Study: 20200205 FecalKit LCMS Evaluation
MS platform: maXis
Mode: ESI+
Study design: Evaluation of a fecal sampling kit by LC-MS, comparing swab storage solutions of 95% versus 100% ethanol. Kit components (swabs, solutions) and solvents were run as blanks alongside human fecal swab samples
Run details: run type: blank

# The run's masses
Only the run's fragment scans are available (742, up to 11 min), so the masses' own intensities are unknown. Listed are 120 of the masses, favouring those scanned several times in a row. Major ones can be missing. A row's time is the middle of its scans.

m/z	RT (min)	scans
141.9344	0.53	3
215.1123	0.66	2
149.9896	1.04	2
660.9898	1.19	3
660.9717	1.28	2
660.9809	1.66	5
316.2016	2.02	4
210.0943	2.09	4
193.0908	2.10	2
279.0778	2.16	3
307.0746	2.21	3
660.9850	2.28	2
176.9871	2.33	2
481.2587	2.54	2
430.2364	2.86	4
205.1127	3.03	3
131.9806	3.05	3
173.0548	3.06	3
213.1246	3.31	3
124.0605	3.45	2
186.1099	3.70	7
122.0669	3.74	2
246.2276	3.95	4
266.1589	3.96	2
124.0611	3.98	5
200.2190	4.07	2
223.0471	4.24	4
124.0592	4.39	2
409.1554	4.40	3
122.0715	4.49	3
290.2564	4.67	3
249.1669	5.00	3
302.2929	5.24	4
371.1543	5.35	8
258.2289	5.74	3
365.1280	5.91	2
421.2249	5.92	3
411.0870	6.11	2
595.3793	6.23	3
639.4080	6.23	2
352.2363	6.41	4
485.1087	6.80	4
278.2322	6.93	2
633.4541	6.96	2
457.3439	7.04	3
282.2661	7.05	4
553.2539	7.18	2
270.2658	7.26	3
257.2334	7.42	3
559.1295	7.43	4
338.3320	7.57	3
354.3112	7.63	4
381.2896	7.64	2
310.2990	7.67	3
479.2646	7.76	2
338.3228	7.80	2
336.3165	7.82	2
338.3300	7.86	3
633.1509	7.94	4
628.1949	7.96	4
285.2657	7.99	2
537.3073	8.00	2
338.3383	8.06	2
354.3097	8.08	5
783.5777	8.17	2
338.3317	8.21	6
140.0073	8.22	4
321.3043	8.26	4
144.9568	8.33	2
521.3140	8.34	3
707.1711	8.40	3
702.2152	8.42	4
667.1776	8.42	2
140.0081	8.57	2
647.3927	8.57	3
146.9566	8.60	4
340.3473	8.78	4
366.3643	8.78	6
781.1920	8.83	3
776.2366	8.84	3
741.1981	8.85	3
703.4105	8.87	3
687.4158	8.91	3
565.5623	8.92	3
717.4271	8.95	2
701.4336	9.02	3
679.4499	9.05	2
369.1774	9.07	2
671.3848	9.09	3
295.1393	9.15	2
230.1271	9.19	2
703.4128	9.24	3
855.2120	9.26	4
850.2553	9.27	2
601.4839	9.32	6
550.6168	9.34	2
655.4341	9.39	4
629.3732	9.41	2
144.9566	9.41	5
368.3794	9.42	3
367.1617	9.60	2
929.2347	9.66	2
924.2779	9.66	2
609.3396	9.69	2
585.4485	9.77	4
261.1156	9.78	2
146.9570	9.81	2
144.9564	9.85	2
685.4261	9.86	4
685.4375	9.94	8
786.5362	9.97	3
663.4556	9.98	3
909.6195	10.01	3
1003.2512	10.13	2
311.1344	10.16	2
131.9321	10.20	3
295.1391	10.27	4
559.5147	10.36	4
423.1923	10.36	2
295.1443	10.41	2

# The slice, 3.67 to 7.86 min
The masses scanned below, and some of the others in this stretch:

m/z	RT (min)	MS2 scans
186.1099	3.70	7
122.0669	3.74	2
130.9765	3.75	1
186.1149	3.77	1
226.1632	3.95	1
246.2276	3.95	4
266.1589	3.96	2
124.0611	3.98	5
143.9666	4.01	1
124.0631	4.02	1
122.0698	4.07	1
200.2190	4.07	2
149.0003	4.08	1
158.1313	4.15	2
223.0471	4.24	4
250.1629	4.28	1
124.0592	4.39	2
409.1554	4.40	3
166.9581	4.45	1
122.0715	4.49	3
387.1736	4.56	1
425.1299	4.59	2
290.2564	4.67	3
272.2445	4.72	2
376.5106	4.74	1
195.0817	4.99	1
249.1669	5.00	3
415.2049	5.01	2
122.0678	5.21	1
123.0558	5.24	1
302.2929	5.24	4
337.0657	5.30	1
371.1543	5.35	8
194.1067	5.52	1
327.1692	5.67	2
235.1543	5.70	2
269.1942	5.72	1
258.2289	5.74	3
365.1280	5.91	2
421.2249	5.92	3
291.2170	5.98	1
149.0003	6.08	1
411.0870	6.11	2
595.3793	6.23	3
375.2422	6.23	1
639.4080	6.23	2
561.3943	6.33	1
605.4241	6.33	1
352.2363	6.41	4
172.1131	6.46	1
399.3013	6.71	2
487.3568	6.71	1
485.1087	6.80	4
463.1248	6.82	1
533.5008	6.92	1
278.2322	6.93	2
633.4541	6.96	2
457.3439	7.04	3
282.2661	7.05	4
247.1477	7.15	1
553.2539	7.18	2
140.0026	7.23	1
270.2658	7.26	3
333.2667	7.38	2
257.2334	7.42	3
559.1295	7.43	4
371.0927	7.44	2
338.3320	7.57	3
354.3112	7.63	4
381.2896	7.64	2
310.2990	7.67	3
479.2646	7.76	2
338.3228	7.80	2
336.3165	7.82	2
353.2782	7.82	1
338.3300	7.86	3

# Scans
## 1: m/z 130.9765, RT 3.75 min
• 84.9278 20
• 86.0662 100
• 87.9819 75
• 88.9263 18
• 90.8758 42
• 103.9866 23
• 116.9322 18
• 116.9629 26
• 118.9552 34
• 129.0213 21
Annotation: Reads as inorganic or metal-containing ion. Estimated probability 0.65.

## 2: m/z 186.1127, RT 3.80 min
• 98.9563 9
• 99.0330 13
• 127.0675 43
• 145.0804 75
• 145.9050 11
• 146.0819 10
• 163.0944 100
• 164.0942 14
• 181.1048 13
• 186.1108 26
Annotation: Tentative composition C9H16NO3+. This scan alone may not settle the call. Some main peaks are unassigned, so the spectrum may be mixed.

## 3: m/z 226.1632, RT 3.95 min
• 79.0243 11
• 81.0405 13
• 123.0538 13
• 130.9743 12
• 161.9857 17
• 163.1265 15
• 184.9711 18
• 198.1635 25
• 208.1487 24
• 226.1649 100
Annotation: Formula: undetermined. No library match.

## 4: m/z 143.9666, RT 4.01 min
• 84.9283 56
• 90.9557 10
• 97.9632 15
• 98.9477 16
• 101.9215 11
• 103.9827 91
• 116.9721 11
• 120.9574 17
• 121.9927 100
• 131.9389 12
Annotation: Reads as inorganic or metal-containing ion. Estimated probability 0.65.

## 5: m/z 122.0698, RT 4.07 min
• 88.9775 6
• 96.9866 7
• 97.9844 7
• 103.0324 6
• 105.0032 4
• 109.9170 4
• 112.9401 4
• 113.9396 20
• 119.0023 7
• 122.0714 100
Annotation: Reads as inorganic or metal-containing ion. This scan alone may not settle the call. Estimated probability 0.77.

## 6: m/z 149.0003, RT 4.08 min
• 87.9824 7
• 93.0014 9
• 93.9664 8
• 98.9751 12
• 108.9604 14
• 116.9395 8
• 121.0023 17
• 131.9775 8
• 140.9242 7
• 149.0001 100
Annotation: Reads as inorganic or metal-containing ion. Estimated probability 0.65.

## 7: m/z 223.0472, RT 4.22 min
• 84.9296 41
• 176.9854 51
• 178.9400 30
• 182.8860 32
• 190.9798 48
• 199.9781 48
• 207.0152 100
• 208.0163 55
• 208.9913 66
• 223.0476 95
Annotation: Reads as inorganic or metal-containing ion. Estimated probability 0.65.

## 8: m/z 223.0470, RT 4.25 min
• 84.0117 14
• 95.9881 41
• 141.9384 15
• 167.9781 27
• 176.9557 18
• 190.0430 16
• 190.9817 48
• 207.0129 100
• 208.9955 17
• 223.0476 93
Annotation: Reads as inorganic or metal-containing ion. Estimated probability 0.65.

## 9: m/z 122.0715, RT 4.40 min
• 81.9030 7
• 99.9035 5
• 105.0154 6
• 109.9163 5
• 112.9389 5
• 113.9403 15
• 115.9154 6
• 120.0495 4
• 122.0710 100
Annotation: Reads as inorganic or metal-containing ion. This scan alone may not settle the call. Estimated probability 0.73.

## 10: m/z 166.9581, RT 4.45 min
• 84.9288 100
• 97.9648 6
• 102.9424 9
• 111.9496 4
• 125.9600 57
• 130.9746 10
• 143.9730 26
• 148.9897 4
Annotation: Reads as inorganic or metal-containing ion. Estimated probability 0.80.

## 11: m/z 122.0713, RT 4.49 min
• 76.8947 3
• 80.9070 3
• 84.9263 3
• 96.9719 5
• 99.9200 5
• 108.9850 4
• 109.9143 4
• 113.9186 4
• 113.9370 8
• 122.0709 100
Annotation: Reads as inorganic or metal-containing ion. This scan alone may not settle the call. Estimated probability 0.75.

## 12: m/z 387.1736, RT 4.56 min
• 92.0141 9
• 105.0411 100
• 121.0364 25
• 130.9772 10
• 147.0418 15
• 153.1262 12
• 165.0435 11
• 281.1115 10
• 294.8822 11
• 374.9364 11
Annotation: Tentative composition C21H24FN2O4+. Estimated probability 0.57.
Annotated peaks: 130.9772 = C4FO4+
Possible structures for C21H23FN2O4 [M+H]+ (probability): O=C(Nc1cccnc1)C1=CC(c2ccc(F)cc2)CC(OCCCCO)O1 (19%); not listed (81%)

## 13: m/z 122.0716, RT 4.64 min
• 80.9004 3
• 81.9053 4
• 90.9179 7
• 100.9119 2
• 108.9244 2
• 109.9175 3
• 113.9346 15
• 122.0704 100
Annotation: Tentative composition C6H8N3+.

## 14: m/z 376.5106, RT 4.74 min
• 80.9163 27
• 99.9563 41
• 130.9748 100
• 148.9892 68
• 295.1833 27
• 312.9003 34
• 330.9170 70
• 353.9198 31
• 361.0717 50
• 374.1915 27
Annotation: Reads as inorganic or metal-containing ion. Estimated probability 0.65.

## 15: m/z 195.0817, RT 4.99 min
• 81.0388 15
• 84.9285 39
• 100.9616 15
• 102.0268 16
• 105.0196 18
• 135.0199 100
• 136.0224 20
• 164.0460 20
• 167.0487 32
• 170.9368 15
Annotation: Losses from the precursor: C2H4 to 167.0487. Formula: undetermined. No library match.

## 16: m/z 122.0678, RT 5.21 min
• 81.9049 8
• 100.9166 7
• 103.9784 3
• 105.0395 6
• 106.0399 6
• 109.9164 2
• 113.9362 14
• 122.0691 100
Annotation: Losses from the precursor: NH3 to 105.0395. Formula: undetermined. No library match.

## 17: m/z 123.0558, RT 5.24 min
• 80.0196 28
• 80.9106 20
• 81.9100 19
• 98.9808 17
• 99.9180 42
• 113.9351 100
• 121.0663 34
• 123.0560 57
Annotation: Tentative composition C6H7N2O+.

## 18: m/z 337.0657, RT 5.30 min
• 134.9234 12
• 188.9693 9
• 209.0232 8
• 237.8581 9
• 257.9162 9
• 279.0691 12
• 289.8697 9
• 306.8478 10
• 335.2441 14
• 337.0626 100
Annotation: Reads as inorganic or metal-containing ion. Estimated probability 0.65.

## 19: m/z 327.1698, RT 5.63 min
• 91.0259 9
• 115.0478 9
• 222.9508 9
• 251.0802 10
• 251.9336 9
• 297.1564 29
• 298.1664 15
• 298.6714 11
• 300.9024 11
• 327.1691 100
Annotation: Tentative composition C17H24N2NaO3+.

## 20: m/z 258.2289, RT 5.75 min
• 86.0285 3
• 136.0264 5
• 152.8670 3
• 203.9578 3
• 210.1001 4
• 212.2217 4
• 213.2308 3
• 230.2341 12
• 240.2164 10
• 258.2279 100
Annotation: Losses from the precursor: H2O to 240.2164, CH2O2 to 212.2217. Formula: undetermined. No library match.

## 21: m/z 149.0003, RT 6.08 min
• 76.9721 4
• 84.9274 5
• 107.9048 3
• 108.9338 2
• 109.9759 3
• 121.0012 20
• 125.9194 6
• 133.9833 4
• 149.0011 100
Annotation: Reads as inorganic or metal-containing ion. Estimated probability 0.65.

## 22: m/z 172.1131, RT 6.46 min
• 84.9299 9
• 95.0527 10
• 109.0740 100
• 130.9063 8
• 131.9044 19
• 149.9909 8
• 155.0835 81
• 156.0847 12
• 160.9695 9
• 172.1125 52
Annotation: Tentative composition C12H14N+. Some main peaks are unassigned, so the spectrum may be mixed.

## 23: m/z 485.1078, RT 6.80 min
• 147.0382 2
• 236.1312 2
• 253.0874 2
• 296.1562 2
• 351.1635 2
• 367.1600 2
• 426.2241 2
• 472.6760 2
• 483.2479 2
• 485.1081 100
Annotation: Tentative composition C22H22NaO11+. This scan alone may not settle the call.

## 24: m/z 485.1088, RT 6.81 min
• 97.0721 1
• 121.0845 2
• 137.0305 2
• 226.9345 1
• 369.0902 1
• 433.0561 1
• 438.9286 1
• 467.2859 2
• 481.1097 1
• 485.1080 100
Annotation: Tentative composition C22H22NaO11+. This scan alone may not settle the call.

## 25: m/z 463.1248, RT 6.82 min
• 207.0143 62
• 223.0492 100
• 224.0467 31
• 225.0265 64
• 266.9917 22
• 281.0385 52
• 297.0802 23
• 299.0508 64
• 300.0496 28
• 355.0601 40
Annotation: Tentative composition C22H23O11+. Another ion of the same compound would help confirm this. Some main peaks are unassigned, so the spectrum may be mixed.

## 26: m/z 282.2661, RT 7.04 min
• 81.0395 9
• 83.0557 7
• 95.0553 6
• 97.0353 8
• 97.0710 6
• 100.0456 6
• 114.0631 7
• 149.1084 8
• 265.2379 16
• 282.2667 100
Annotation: Losses from the precursor: NH3 to 265.2379. Formula: undetermined. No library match.

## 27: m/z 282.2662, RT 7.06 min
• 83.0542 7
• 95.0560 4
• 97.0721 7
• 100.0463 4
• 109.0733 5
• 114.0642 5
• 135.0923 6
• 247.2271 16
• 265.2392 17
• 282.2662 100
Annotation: Losses from the precursor: NH3 to 265.2392, H2O + NH3 to 247.2271. Formula: undetermined. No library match.

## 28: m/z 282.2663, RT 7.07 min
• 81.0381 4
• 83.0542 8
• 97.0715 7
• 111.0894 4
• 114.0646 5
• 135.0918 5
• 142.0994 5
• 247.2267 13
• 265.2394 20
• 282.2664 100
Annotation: Losses from the precursor: NH3 to 265.2394, H2O + NH3 to 247.2267. Formula: undetermined. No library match.

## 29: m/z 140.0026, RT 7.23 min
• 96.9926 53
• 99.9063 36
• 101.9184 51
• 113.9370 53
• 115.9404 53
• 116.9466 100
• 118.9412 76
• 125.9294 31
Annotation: Reads as inorganic or metal-containing ion. Estimated probability 0.65.

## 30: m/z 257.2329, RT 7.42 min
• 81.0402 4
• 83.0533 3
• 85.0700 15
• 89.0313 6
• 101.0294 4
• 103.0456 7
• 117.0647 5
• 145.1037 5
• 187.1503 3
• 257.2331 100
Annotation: Formula: undetermined. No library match.

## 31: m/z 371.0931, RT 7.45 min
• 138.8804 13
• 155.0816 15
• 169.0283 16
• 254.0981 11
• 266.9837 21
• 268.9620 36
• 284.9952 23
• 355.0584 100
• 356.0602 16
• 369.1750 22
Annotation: Formula candidates: C15H19N2O7S+ 0.13. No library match.

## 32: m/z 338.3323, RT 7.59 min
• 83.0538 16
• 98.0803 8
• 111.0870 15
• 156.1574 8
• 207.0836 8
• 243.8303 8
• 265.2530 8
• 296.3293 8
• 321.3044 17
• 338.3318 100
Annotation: Losses from the precursor: NH3 to 321.3044. Formula: undetermined. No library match.

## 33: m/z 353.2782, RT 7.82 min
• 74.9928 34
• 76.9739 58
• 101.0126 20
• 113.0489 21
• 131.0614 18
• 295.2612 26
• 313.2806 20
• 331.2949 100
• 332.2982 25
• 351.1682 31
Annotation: Formula: undetermined. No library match.

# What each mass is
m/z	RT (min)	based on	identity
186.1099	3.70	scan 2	tentatively C9H16NO3+ (the spectrum may be mixed)
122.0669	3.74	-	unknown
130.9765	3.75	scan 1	probably an inorganic or metal-containing ion
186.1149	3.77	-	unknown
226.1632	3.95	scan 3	unknown
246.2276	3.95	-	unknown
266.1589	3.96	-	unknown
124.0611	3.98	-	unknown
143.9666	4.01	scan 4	probably an inorganic or metal-containing ion
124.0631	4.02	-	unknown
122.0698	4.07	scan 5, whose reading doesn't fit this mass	unknown
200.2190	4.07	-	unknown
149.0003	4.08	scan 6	probably an inorganic or metal-containing ion
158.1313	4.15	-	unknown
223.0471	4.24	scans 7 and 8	probably an inorganic or metal-containing ion
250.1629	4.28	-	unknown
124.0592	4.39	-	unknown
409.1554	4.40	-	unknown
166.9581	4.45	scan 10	probably an inorganic or metal-containing ion
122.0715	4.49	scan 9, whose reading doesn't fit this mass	unknown
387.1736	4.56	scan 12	tentatively C21H24FN2O4+
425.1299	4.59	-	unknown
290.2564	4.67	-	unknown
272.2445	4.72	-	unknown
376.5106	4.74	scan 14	probably an inorganic or metal-containing ion
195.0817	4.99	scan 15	unknown
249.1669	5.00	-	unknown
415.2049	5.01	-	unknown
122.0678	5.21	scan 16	unknown
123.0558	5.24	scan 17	tentatively C6H7N2O+
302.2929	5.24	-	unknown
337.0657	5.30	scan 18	probably an inorganic or metal-containing ion
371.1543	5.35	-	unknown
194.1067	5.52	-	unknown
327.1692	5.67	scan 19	tentatively C17H24N2NaO3+
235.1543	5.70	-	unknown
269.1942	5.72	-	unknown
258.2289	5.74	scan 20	unknown
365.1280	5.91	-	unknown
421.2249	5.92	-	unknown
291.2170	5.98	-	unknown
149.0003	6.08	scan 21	probably an inorganic or metal-containing ion
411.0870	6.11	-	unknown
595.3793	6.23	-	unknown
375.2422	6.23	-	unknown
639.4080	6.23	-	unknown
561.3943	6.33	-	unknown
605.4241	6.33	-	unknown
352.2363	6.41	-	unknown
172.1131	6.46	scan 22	tentatively C12H14N+ (the spectrum may be mixed)
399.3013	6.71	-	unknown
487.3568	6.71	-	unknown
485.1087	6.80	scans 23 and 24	tentatively C22H22NaO11+
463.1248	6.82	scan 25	tentatively C22H23O11+ (the spectrum may be mixed)
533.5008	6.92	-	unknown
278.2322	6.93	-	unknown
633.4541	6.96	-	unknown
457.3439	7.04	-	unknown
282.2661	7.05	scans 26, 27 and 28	unknown
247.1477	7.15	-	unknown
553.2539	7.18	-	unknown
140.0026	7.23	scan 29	probably an inorganic or metal-containing ion
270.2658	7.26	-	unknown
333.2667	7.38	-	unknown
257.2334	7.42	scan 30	unknown
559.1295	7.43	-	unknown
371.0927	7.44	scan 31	unknown
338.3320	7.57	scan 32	unknown
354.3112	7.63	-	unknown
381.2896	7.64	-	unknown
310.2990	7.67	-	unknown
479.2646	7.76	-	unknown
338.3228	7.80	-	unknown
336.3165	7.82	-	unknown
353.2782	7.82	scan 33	unknown
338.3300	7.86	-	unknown